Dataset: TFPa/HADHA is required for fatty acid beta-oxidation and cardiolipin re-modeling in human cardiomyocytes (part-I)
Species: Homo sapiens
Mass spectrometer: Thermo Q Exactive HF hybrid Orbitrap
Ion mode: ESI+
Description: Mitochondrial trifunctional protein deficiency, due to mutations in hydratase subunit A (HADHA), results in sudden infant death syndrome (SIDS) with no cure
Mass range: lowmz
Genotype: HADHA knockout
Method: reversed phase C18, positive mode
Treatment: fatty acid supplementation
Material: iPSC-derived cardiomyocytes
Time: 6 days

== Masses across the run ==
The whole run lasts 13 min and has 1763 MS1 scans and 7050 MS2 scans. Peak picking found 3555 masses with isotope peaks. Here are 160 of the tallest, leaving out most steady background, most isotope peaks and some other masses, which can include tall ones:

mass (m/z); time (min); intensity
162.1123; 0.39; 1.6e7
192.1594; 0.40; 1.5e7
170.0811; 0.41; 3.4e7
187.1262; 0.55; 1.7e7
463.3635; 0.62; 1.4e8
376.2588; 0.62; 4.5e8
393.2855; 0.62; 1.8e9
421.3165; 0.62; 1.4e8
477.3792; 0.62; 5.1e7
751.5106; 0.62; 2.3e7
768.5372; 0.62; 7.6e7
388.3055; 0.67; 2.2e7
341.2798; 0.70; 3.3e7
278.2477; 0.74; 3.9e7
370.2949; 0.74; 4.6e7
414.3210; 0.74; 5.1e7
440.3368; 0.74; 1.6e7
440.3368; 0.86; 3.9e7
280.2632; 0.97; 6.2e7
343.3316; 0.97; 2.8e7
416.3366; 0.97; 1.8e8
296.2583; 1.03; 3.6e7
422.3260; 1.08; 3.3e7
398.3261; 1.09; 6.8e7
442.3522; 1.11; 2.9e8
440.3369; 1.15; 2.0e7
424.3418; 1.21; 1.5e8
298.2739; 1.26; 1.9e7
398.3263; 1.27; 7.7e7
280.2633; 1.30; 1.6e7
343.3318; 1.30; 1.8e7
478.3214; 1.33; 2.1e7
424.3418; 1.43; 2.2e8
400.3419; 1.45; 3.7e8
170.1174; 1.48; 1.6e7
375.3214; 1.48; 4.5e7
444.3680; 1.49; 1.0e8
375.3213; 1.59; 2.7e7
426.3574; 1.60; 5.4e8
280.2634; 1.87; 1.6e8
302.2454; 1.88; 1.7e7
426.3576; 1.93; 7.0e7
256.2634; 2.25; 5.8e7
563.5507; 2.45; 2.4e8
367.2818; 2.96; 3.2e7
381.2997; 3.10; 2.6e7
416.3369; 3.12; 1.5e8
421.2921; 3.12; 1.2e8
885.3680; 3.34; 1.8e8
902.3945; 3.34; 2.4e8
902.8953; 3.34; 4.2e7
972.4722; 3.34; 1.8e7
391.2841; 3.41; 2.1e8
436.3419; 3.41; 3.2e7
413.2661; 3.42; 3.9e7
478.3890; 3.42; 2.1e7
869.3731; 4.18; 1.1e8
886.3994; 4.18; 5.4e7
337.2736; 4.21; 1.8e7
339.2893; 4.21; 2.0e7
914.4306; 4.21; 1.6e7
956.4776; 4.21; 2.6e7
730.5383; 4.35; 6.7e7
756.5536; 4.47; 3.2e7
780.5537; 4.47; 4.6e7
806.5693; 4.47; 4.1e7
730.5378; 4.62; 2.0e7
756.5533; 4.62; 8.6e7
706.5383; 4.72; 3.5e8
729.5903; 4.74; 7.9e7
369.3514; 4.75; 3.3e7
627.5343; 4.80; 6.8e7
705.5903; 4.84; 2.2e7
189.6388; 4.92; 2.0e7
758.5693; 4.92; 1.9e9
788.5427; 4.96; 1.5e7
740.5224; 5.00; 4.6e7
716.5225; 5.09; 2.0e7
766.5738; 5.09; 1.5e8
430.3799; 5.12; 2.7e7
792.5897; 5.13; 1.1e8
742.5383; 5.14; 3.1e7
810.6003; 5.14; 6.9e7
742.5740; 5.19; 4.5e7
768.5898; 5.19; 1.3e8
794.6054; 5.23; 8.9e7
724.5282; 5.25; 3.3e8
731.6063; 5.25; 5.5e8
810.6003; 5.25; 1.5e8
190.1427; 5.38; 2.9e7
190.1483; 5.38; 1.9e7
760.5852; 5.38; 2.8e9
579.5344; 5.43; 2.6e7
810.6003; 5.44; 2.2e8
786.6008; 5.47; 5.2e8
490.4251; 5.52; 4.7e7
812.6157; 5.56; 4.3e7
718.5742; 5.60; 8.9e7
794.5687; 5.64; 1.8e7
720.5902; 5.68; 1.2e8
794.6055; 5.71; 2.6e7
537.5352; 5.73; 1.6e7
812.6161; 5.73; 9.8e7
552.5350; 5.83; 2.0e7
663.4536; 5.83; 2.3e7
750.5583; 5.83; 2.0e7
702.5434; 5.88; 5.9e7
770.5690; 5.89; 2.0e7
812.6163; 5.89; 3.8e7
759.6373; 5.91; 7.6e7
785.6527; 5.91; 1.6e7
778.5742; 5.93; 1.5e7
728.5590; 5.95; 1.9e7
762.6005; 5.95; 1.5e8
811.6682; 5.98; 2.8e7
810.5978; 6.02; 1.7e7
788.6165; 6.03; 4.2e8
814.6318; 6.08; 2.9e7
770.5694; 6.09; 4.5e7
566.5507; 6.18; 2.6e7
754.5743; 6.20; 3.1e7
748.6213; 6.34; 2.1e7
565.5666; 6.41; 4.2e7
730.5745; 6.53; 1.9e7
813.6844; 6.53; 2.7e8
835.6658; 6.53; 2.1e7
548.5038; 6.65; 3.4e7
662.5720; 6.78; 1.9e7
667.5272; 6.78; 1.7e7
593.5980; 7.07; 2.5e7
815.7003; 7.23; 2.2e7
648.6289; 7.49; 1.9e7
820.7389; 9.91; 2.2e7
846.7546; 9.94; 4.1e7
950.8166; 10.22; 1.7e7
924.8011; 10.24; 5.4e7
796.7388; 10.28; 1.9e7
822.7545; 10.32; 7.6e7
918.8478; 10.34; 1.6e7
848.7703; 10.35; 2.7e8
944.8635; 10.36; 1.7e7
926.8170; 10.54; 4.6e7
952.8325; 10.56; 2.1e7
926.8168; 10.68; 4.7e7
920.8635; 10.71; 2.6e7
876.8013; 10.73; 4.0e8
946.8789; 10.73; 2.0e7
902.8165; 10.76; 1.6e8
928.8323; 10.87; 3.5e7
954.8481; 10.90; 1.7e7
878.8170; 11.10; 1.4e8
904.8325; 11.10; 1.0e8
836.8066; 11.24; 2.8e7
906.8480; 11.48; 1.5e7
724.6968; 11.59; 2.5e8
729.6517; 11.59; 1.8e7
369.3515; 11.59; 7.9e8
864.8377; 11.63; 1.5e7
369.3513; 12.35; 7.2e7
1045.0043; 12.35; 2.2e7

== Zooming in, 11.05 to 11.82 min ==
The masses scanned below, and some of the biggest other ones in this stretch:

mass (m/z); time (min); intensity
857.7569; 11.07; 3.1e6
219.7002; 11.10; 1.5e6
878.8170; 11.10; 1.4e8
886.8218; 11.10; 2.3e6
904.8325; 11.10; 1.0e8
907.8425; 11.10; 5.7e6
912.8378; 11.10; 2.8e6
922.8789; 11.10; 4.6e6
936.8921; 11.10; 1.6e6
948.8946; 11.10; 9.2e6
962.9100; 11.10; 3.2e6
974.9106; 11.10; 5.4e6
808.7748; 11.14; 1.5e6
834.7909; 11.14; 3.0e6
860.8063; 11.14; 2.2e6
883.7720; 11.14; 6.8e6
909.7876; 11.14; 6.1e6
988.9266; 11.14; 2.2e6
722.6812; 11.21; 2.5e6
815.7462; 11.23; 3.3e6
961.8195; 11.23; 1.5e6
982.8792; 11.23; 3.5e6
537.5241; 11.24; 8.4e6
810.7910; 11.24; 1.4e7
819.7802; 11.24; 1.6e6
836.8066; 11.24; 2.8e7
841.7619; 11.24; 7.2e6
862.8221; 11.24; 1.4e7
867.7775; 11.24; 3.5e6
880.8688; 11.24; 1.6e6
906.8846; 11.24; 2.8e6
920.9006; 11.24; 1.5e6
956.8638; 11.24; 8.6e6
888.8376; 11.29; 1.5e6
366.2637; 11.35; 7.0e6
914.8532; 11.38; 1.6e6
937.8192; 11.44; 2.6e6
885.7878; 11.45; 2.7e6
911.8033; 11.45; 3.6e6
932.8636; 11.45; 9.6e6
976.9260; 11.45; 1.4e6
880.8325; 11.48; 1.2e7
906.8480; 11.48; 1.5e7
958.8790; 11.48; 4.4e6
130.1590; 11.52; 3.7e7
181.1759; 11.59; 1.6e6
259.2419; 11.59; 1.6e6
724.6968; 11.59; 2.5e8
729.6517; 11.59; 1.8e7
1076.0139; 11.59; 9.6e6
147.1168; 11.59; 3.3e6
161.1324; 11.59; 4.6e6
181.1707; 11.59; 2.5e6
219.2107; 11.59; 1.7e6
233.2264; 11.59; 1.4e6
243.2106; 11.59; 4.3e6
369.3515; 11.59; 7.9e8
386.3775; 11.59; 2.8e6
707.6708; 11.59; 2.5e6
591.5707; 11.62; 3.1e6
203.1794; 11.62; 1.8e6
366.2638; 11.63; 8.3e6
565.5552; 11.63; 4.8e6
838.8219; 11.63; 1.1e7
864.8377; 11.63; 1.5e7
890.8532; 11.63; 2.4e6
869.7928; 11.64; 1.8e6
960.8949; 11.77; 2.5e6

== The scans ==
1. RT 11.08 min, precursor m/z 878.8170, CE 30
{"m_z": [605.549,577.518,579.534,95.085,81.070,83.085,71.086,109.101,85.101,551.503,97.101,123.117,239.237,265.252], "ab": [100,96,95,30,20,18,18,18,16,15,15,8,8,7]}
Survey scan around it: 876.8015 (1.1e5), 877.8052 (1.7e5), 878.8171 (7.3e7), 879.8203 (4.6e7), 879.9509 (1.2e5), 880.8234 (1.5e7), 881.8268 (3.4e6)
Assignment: [M+NH4]+ of TG 52:1, C55H104O6 (rule-based lipid annotation).
Peak formulas, by exact mass:
  71.086 = C5H11+
  81.070 = C6H9+
  83.085 = C6H11+
  85.101 = C6H13+
  95.085 = C7H11+
  97.101 = C7H13+
  109.101 = C8H13+
  123.117 = C9H15+
  239.237 = C16H31O+
  265.252 = C18H33O+
  551.503 = C35H67O4+
  577.518 = C37H69O4+
  579.534 = C37H71O4+
  605.549 = C39H73O4+

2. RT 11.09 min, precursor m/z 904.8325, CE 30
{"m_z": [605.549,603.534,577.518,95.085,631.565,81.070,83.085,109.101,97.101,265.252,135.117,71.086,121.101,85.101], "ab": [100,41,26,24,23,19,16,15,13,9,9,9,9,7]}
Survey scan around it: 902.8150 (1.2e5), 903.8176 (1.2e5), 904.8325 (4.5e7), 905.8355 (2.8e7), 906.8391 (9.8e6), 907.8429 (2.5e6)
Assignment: Level 3: TG 54:2 | C57H106O6 | [M+NH4]+.
Peak formulas, by exact mass:
  71.086 = C5H11+
  81.070 = C6H9+
  83.085 = C6H11+
  85.101 = C6H13+
  95.085 = C7H11+
  97.101 = C7H13+
  109.101 = C8H13+
  121.101 = C9H13+
  135.117 = C10H15+
  265.252 = C18H33O+
  577.518 = C37H69O4+
  603.534 = C39H71O4+
  605.549 = C39H73O4+
  631.565 = C41H75O4+

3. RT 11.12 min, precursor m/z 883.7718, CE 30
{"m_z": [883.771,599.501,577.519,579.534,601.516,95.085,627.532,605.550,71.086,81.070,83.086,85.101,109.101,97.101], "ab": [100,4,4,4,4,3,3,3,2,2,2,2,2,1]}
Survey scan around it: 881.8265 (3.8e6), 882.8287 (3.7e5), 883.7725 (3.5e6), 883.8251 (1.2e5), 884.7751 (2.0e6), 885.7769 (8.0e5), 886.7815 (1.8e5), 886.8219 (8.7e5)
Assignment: Ion C55H104NaO6+, likely [M+Na]+ of C55H104O6; structure open. Estimated probability 0.96. Class: Glycerolipids.
Peak formulas, by exact mass:
  71.086 = C5H11+
  81.070 = C6H9+
  83.086 = C6H11+
  85.101 = C6H13+
  95.085 = C7H11+
  97.101 = C7H13+
  109.101 = C8H13+
  577.519 = C37H69O4+
  579.534 = C37H71O4+
  599.501 = C37H68NaO4+
  601.516 = C37H70NaO4+
  605.550 = C39H73O4+
  627.532 = C39H72NaO4+
  883.771 = C55H104NaO6+ precursor

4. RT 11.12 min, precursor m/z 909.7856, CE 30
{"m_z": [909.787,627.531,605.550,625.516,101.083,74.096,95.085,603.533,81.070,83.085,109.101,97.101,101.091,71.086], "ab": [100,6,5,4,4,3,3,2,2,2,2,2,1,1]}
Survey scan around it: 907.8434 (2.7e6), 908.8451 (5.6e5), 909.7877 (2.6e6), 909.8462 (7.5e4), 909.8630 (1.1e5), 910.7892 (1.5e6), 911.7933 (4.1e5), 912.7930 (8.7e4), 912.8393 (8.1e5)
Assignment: Ion C57H106NaO6+, likely [M+Na]+ of C57H106O6; structure open. Estimated probability 0.87.
Peak formulas, by exact mass:
  71.086 = C5H11+
  81.070 = C6H9+
  83.085 = C6H11+
  95.085 = C7H11+
  97.101 = C7H13+
  109.101 = C8H13+
  605.550 = C39H73O4+
  625.516 = C39H70NaO4+
  627.531 = C39H72NaO4+
  909.787 = C57H106NaO6+ precursor

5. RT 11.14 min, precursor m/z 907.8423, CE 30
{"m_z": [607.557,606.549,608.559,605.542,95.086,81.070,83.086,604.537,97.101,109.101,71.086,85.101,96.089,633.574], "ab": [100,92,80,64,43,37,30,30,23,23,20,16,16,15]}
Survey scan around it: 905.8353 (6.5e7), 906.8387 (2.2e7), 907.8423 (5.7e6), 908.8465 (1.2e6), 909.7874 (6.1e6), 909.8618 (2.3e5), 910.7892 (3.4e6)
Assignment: C56H111N2O6+ fits the precursor's mass; [M+NH4]+ of C56H107NO6. Structure not assigned.
Peak formulas, by exact mass:
  71.086 = C5H11+
  81.070 = C6H9+
  83.086 = C6H11+
  85.101 = C6H13+
  95.086 = C7H11+
  97.101 = C7H13+
  109.101 = C8H13+
  608.559 = C38H74NO4+

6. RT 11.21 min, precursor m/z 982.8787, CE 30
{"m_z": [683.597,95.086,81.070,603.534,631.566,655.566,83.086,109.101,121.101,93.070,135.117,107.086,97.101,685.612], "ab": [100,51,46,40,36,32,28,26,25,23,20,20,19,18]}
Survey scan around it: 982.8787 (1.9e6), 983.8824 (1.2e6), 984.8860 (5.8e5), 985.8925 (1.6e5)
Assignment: triacylglycerol; TG 60:5; C63H112O6; [M+NH4]+.
Peak formulas, by exact mass:
  81.070 = C6H9+
  83.086 = C6H11+
  93.070 = C7H9+
  95.086 = C7H11+
  97.101 = C7H13+
  107.086 = C8H11+
  109.101 = C8H13+
  121.101 = C9H13+
  135.117 = C10H15+
  603.534 = C39H71O4+
  631.566 = C41H75O4+
  655.566 = C43H75O4+
  683.597 = C45H79O4+
  685.612 = C45H81O4+

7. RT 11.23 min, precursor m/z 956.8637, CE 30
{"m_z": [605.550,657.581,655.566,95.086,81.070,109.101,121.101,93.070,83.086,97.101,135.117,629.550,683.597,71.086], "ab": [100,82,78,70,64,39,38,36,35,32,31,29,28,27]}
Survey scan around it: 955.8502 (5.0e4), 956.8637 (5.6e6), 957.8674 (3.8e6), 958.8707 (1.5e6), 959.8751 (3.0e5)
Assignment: triacylglycerol; TG 58:4; C61H110O6; [M+NH4]+. Only the total of carbons and double bonds is known.
Peak formulas, by exact mass:
  71.086 = C5H11+
  81.070 = C6H9+
  83.086 = C6H11+
  93.070 = C7H9+
  95.086 = C7H11+
  97.101 = C7H13+
  109.101 = C8H13+
  121.101 = C9H13+
  135.117 = C10H15+
  605.550 = C39H73O4+
  629.550 = C41H73O4+
  655.566 = C43H75O4+
  657.581 = C43H77O4+
  683.597 = C45H79O4+

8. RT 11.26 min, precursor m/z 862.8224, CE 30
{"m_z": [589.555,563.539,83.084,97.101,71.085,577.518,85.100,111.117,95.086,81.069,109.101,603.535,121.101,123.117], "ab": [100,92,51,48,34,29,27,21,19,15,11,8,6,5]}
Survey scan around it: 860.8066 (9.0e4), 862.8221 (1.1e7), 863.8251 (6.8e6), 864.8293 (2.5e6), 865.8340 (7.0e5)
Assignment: Ion C55H108NO5+, likely [M+NH4]+ of C55H104O5; structure open. Estimated probability 0.99. Class: Glycerolipids.
Peak formulas, by exact mass:
  71.085 = C5H11+
  81.069 = C6H9+
  95.086 = C7H11+
  97.101 = C7H13+
  109.101 = C8H13+
  111.117 = C8H15+
  121.101 = C9H13+
  123.117 = C9H15+
  563.539 = C37H71O3+
  577.518 = C37H69O4+
  589.555 = C39H73O3+

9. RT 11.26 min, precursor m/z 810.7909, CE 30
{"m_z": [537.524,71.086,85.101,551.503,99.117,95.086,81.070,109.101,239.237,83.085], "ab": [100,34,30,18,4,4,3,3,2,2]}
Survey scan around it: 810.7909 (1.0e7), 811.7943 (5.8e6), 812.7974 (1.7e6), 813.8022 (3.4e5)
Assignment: TG O-48:0, C51H100O5, [M+NH4]+ (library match). Sum composition; the individual chains are not resolved.
Peak formulas, by exact mass:
  71.086 = C5H11+
  83.085 = C6H11+
  85.101 = C6H13+
  95.086 = C7H11+
  99.117 = C7H15+
  109.101 = C8H13+
  239.237 = C16H31O+
  537.524 = C35H69O3+

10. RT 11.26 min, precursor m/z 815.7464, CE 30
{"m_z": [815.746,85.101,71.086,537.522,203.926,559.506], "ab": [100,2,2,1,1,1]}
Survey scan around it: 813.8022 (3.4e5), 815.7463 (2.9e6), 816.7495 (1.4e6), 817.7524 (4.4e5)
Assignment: Comes out with scan 9, and together they fit one molecule, C51H100O5, as [M+NH4]+ there and [M+Na]+ here. The ion is then C51H100NaO5+.
Peak formulas, by exact mass:
  71.086 = C5H11+
  85.101 = C6H13+
  559.506 = C35H68NaO3+
  815.746 = C51H100NaO5+ precursor

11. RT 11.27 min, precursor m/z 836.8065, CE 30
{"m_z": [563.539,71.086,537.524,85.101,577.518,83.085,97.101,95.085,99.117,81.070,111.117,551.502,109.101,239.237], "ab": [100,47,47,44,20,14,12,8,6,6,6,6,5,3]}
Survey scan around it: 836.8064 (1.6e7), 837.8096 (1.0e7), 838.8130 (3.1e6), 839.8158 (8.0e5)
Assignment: Ion C53H106NO5+, likely [M+NH4]+ of C53H102O5; structure open. Estimated probability 0.99.
Peak formulas, by exact mass:
  71.086 = C5H11+
  81.070 = C6H9+
  83.085 = C6H11+
  85.101 = C6H13+
  95.085 = C7H11+
  97.101 = C7H13+
  99.117 = C7H15+
  109.101 = C8H13+
  111.117 = C8H15+
  537.524 = C35H69O3+
  551.502 = C35H67O4+
  563.539 = C37H71O3+

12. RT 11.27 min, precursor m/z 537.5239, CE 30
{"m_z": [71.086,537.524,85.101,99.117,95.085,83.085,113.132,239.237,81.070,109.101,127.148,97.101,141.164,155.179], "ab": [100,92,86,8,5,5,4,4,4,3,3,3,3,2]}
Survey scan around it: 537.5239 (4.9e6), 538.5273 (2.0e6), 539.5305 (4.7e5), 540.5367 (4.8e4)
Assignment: Appears at about the same time as scan 9, which has this ion among its fragments, so it may be a piece broken off in the ion source. From this scan alone: Precursor ion composition C35H69O3+; no structure assigned.
Peak formulas, by exact mass:
  71.086 = C5H11+
  83.085 = C6H11+
  85.101 = C6H13+
  95.085 = C7H11+
  99.117 = C7H15+
  113.132 = C8H17+
  537.524 = C35H69O3+ precursor

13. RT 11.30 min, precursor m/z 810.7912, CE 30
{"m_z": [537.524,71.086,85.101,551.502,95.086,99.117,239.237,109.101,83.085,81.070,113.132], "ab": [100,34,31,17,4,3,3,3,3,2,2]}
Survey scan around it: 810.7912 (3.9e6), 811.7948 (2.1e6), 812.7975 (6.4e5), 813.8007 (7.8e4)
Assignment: [M+NH4]+ of TG O-48:0, C51H100O5; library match, given at the level the spectrum supports.
Peak formulas, by exact mass:
  71.086 = C5H11+
  81.070 = C6H9+
  85.101 = C6H13+
  99.117 = C7H15+
  113.132 = C8H17+
  239.237 = C16H31O+
  537.524 = C35H69O3+

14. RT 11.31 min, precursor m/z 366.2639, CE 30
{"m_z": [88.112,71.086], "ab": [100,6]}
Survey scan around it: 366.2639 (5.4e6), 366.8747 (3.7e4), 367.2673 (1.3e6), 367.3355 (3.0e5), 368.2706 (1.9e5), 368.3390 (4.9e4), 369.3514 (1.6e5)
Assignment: Composition C21H36NO4+; not identified further. Estimated probability 0.91.
Peak formulas, by exact mass:
  71.086 = C5H11+
  88.112 = C5H14N+

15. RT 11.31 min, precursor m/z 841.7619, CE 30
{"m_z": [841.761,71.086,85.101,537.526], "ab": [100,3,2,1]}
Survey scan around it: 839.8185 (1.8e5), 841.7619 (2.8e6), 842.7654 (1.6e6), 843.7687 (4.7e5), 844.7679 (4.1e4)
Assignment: Appears at about the same time as scan 11, and together they fit one molecule, C53H102O5, as [M+NH4]+ there and [M+Na]+ here. The ion is then C53H102NaO5+.
Peak formulas, by exact mass:
  71.086 = C5H11+
  85.101 = C6H13+
  841.761 = C53H102NaO5+ precursor

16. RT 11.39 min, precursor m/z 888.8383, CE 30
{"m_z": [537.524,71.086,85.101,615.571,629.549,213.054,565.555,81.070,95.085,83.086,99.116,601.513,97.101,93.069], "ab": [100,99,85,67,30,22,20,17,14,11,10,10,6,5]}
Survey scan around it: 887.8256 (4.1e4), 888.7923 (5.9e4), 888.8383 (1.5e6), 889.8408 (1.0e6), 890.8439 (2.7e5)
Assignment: Ion C57H110NO5+, likely [M+NH4]+ of C57H106O5; structure open. Estimated probability 0.95.
Peak formulas, by exact mass:
  71.086 = C5H11+
  81.070 = C6H9+
  83.086 = C6H11+
  85.101 = C6H13+
  93.069 = C7H9+
  95.085 = C7H11+
  97.101 = C7H13+
  99.116 = C7H15+
  537.524 = C35H69O3+
  565.555 = C37H73O3+
  615.571 = C41H75O3+

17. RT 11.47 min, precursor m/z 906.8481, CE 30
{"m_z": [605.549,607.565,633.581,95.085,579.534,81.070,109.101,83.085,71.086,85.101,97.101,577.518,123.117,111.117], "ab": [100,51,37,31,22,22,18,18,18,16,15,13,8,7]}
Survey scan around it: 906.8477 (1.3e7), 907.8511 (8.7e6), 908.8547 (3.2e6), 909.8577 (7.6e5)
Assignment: [M+NH4]+ of TG 54:1, C57H108O6 (rule-based lipid annotation).
Peak formulas, by exact mass:
  71.086 = C5H11+
  81.070 = C6H9+
  83.085 = C6H11+
  85.101 = C6H13+
  95.085 = C7H11+
  97.101 = C7H13+
  109.101 = C8H13+
  111.117 = C8H15+
  123.117 = C9H15+
  577.518 = C37H69O4+
  579.534 = C37H71O4+
  605.549 = C39H73O4+
  607.565 = C39H75O4+
  633.581 = C41H77O4+

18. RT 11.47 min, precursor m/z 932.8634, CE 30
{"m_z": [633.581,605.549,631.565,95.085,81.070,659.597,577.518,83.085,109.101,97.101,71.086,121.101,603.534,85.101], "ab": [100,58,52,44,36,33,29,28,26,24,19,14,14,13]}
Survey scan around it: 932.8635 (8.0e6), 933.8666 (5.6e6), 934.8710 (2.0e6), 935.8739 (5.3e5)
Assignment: [M+NH4]+ of TG 56:2, C59H110O6 (rule-based lipid annotation). Sum composition; the individual chains are not resolved.
Peak formulas, by exact mass:
  71.086 = C5H11+
  81.070 = C6H9+
  83.085 = C6H11+
  85.101 = C6H13+
  95.085 = C7H11+
  97.101 = C7H13+
  109.101 = C8H13+
  121.101 = C9H13+
  577.518 = C37H69O4+
  603.534 = C39H71O4+
  605.549 = C39H73O4+
  631.565 = C41H75O4+
  633.581 = C41H77O4+
  659.597 = C43H79O4+

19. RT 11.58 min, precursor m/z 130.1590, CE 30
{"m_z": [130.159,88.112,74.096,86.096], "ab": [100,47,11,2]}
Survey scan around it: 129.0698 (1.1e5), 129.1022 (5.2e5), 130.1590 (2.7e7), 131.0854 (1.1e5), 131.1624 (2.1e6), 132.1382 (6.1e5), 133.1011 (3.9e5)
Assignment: Composition C8H20N+; not identified further. Estimated probability 1.00.
Peak formulas, by exact mass:
  74.096 = C4H12N+ (C4H8 lost)
  86.096 = C5H12N+ (C3H8 lost)
  88.112 = C5H14N+ (C3H6 lost)
  130.159 = C8H20N+ precursor

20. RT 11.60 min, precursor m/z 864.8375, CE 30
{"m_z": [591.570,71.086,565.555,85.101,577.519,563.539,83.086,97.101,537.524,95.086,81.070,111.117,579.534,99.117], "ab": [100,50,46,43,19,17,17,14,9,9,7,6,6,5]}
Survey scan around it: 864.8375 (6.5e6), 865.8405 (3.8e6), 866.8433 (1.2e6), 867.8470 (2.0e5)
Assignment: Ion C55H110NO5+, likely [M+NH4]+ of C55H106O5; structure open. Estimated probability 0.99.
Peak formulas, by exact mass:
  71.086 = C5H11+
  81.070 = C6H9+
  83.086 = C6H11+
  85.101 = C6H13+
  95.086 = C7H11+
  97.101 = C7H13+
  99.117 = C7H15+
  111.117 = C8H15+
  537.524 = C35H69O3+
  563.539 = C37H71O3+
  565.555 = C37H73O3+
  579.534 = C37H71O4+
  591.570 = C39H75O3+

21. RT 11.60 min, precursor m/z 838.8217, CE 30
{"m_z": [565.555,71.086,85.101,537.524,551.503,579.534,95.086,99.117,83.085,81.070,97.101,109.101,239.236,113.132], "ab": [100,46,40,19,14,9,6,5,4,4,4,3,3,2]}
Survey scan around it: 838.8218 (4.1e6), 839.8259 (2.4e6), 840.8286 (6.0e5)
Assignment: Tentative composition C53H108NO5+.
Peak formulas, by exact mass:
  71.086 = C5H11+
  83.085 = C6H11+
  85.101 = C6H13+
  95.086 = C7H11+
  99.117 = C7H15+
  537.524 = C35H69O3+
  565.555 = C37H73O3+

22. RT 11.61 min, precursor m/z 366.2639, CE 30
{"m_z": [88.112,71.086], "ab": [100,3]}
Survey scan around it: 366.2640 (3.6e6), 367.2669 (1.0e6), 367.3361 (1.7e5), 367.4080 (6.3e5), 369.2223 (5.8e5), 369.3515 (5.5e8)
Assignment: Composition C21H36NO4+; not identified further. Estimated probability 0.93.
Peak formulas, by exact mass:
  88.112 = C5H14N+

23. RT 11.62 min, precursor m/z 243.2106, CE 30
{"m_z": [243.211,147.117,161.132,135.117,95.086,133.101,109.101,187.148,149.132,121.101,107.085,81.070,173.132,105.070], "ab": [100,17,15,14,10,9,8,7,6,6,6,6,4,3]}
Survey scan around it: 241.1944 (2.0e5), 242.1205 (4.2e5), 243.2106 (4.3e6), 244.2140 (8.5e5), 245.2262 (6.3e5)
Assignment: Composition C18H27+; not identified further. Estimated probability 1.00.
Peak formulas, by exact mass:
  81.070 = C6H9+
  95.086 = C7H11+
  105.070 = C8H9+
  107.085 = C8H11+
  109.101 = C8H13+
  121.101 = C9H13+
  133.101 = C10H13+
  135.117 = C10H15+
  147.117 = C11H15+ (C7H12 lost)
  149.132 = C11H17+ (C7H10 lost)
  161.132 = C12H17+ (C6H10 lost)
  173.132 = C13H17+ (C5H10 lost)
  187.148 = C14H19+ (C4H8 lost)
  243.211 = C18H27+ precursor

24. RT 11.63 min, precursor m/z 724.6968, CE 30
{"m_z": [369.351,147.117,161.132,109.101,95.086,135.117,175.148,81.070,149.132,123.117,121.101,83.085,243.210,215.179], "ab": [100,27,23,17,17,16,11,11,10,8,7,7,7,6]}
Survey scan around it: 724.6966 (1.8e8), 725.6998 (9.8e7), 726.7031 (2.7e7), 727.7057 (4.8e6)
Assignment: [M+NH4]+ of CE 22:1, C49H86O2 (rule-based lipid annotation).
Peak formulas, by exact mass:
  81.070 = C6H9+
  83.085 = C6H11+
  95.086 = C7H11+
  109.101 = C8H13+
  121.101 = C9H13+
  123.117 = C9H15+
  135.117 = C10H15+
  147.117 = C11H15+
  149.132 = C11H17+
  161.132 = C12H17+
  175.148 = C13H19+
  215.179 = C16H23+
  243.210 = C18H27+
  369.351 = C27H45+

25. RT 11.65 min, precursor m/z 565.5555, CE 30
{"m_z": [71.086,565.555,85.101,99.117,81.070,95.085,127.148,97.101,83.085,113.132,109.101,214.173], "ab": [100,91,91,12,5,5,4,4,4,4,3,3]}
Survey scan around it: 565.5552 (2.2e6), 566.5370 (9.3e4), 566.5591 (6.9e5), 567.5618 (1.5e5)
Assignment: Comes out with scan 20, whose fragments include this mass, so it may be a piece broken off in the ion source. From this scan alone: Level 4: C37H73O3+.
Peak formulas, by exact mass:
  71.086 = C5H11+
  81.070 = C6H9+
  85.101 = C6H13+
  95.085 = C7H11+
  99.117 = C7H15+
  127.148 = C9H19+
  565.555 = C37H73O3+ precursor

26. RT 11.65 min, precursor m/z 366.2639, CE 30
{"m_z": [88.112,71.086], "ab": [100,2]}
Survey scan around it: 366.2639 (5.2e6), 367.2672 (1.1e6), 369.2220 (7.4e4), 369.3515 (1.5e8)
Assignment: Composition C21H36NO4+; not identified further. Estimated probability 0.91.
Peak formulas, by exact mass:
  88.112 = C5H14N+

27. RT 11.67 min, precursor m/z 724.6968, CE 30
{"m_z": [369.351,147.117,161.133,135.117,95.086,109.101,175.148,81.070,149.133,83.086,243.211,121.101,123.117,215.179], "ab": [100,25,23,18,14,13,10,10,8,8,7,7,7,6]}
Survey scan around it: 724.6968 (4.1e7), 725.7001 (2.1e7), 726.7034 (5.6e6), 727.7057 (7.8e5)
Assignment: CE 22:1, C49H86O2, [M+NH4]+; cholesteryl ester by its class-specific fragments.
Peak formulas, by exact mass:
  81.070 = C6H9+
  83.086 = C6H11+
  95.086 = C7H11+
  109.101 = C8H13+
  121.101 = C9H13+
  123.117 = C9H15+
  135.117 = C10H15+
  147.117 = C11H15+
  149.133 = C11H17+
  161.133 = C12H17+
  175.148 = C13H19+
  215.179 = C16H23+
  243.211 = C18H27+
  369.351 = C27H45+

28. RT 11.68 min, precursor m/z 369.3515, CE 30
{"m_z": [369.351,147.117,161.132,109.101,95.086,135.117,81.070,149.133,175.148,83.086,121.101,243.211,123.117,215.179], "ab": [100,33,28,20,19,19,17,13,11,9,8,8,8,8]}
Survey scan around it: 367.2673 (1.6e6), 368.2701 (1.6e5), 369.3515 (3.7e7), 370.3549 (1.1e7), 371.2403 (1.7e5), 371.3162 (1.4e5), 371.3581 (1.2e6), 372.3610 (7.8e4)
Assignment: Composition C27H45+; not identified further. Estimated probability 1.00. Class: Steroids and steroid derivatives.
Peak formulas, by exact mass:
  81.070 = C6H9+
  83.086 = C6H11+
  95.086 = C7H11+
  109.101 = C8H13+
  121.101 = C9H13+
  123.117 = C9H15+
  135.117 = C10H15+
  147.117 = C11H15+
  149.133 = C11H17+
  161.132 = C12H17+
  175.148 = C13H19+
  215.179 = C16H23+
  243.211 = C18H27+
  369.351 = C27H45+ precursor

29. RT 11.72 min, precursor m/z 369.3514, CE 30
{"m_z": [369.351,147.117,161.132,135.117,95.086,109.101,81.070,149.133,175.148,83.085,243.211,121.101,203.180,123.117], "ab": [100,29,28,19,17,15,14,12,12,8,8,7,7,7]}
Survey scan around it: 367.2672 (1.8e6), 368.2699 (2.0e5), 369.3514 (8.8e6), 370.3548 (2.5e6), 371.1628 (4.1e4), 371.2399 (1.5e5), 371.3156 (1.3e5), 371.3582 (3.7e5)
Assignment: Composition C27H45+; not identified further. Estimated probability 1.00. Class: Steroids and steroid derivatives.
Peak formulas, by exact mass:
  81.070 = C6H9+
  83.085 = C6H11+
  95.086 = C7H11+
  109.101 = C8H13+
  121.101 = C9H13+
  123.117 = C9H15+
  135.117 = C10H15+
  147.117 = C11H15+
  149.133 = C11H17+
  161.132 = C12H17+
  175.148 = C13H19+
  203.180 = C15H23+
  243.211 = C18H27+
  369.351 = C27H45+ precursor

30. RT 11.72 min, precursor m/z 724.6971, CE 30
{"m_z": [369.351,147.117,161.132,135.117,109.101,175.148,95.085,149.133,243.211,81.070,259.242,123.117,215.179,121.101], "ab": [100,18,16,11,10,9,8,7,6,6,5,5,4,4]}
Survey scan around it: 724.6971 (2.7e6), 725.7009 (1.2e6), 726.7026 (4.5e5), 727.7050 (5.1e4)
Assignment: Level 3: CE 22:1 | C49H86O2 | [M+NH4]+.
Peak formulas, by exact mass:
  81.070 = C6H9+
  95.085 = C7H11+
  109.101 = C8H13+
  121.101 = C9H13+
  123.117 = C9H15+
  135.117 = C10H15+
  147.117 = C11H15+
  149.133 = C11H17+
  161.132 = C12H17+
  175.148 = C13H19+
  215.179 = C16H23+
  243.211 = C18H27+
  259.242 = C19H31+
  369.351 = C27H45+

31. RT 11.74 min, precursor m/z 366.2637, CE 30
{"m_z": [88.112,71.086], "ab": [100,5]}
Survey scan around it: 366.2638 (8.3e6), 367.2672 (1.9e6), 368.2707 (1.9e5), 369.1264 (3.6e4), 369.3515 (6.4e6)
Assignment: Composition C21H36NO4+; not identified further. Estimated probability 0.90.
Peak formulas, by exact mass:
  71.086 = C5H11+
  88.112 = C5H14N+

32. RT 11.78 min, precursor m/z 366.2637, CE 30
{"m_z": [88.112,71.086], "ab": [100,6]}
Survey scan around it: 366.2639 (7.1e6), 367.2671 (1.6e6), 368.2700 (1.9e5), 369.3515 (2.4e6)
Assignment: Tentative composition C21H36NO4+. Estimated probability 0.90.
Peak formulas, by exact mass:
  71.086 = C5H11+
  88.112 = C5H14N+

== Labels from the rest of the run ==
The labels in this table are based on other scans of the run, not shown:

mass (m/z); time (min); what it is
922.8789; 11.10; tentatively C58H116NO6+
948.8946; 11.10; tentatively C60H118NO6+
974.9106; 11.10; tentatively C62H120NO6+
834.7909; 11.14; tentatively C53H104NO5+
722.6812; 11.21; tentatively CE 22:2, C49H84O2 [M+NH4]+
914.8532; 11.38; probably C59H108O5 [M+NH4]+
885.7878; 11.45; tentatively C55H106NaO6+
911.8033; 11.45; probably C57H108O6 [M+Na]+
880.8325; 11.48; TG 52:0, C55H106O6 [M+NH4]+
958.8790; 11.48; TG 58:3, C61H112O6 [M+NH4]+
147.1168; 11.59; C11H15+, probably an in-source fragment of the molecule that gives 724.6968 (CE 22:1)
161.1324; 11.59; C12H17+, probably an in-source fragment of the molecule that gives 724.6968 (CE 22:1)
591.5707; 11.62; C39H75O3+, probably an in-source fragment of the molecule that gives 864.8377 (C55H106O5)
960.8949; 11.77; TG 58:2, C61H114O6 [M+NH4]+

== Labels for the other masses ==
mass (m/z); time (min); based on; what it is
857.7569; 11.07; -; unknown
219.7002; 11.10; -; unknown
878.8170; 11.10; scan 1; TG 52:1, C55H104O6 [M+NH4]+
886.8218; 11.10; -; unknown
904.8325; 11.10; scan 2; TG 54:2, C57H106O6 [M+NH4]+
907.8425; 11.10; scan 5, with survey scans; probably an isotope peak of 904.8325, and not the ion that its scan alone suggests
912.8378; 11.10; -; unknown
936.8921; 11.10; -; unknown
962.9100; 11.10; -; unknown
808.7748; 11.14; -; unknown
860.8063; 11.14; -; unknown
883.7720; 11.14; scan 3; probably C55H104O6 [M+Na]+
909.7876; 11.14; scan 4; probably C57H106O6 [M+Na]+
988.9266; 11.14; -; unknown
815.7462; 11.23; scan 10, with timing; probably [M+Na]+ of the molecule that gives 810.7910 (putatively TG O-48:0)
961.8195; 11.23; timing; probably [M+Na]+ of the molecule that gives 956.8638 (TG 58:4)
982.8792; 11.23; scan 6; TG 60:5, C63H112O6 [M+NH4]+
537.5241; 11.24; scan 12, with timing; C35H69O3+, probably an in-source fragment of the molecule that gives 810.7910 (putatively TG O-48:0)
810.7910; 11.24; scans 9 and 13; putatively TG O-48:0, C51H100O5 [M+NH4]+
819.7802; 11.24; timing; probably [M+H]+ of the molecule that gives 836.8066 (C53H102O5)
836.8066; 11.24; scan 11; probably C53H102O5 [M+NH4]+
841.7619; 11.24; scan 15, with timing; probably [M+Na]+ of the molecule that gives 836.8066 (C53H102O5)
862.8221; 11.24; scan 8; probably C55H104O5 [M+NH4]+
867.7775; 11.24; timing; probably [M+Na]+ of the molecule that gives 862.8221 (C55H104O5)
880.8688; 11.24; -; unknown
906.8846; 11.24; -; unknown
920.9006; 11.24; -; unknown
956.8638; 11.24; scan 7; TG 58:4, C61H110O6 [M+NH4]+
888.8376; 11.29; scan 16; probably C57H106O5 [M+NH4]+
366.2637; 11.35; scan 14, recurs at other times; C21H36NO4+ (perhaps background, or a peak's tail)
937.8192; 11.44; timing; probably [M+Na]+ of the molecule that gives 932.8636 (TG 56:2)
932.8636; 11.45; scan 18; TG 56:2, C59H110O6 [M+NH4]+
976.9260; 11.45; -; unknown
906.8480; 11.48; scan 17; TG 54:1, C57H108O6 [M+NH4]+
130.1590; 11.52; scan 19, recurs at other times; C8H20N+ (perhaps background, or a peak's tail)
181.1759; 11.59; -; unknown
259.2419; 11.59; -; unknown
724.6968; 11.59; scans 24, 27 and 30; CE 22:1, C49H86O2 [M+NH4]+
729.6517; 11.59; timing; probably [M+Na]+ of the molecule that gives 724.6968 (CE 22:1)
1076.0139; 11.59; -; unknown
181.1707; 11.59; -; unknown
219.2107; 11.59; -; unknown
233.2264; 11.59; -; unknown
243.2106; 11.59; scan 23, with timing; C18H27+, probably an in-source fragment of the molecule that gives 369.3515 (C27H45+)
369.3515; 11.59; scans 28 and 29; C27H45+
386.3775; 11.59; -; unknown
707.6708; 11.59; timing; probably [M+H]+ of the molecule that gives 724.6968 (CE 22:1)
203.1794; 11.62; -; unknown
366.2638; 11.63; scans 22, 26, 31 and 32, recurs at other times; C21H36NO4+ (perhaps background, or a peak's tail)
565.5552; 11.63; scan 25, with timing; C37H73O3+, probably an in-source fragment of the molecule that gives 864.8377 (C55H106O5)
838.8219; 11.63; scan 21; tentatively C53H108NO5+
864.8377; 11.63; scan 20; probably C55H106O5 [M+NH4]+
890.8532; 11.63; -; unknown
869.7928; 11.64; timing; probably [M+Na]+ of the molecule that gives 864.8377 (C55H106O5)

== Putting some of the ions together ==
- At 11.24 min, 3 masses probably come from one molecule, putatively TG O-48:0 (C51H100O5): 810.7910 [M+NH4]+, 815.7462 [M+Na]+ and 537.5241 fragment.
- At 11.24 min, 2 masses probably come from one molecule, TG 58:4 (C61H110O6): 956.8638 [M+NH4]+ and 961.8195 [M+Na]+.
- At 11.24 min, 3 masses probably come from one molecule, C53H102O5: 836.8066 [M+NH4]+, 819.7802 [M+H]+ and 841.7619 [M+Na]+.
- At 11.24 min, 2 masses probably come from one molecule, C55H104O5: 862.8221 [M+NH4]+ and 867.7775 [M+Na]+.
- At 11.45 min, 2 masses probably come from one molecule, TG 56:2 (C59H110O6): 932.8636 [M+NH4]+ and 937.8192 [M+Na]+.
- At 11.59 min, 5 masses probably come from one molecule, CE 22:1 (C49H86O2): 724.6968 [M+NH4]+, 707.6708 [M+H]+, 729.6517 [M+Na]+, 147.1168 fragment and 161.1324 fragment.
- At 11.63 min, 4 masses probably come from one molecule, C55H106O5: 864.8377 [M+NH4]+, 869.7928 [M+Na]+, 565.5552 fragment and 591.5707 fragment.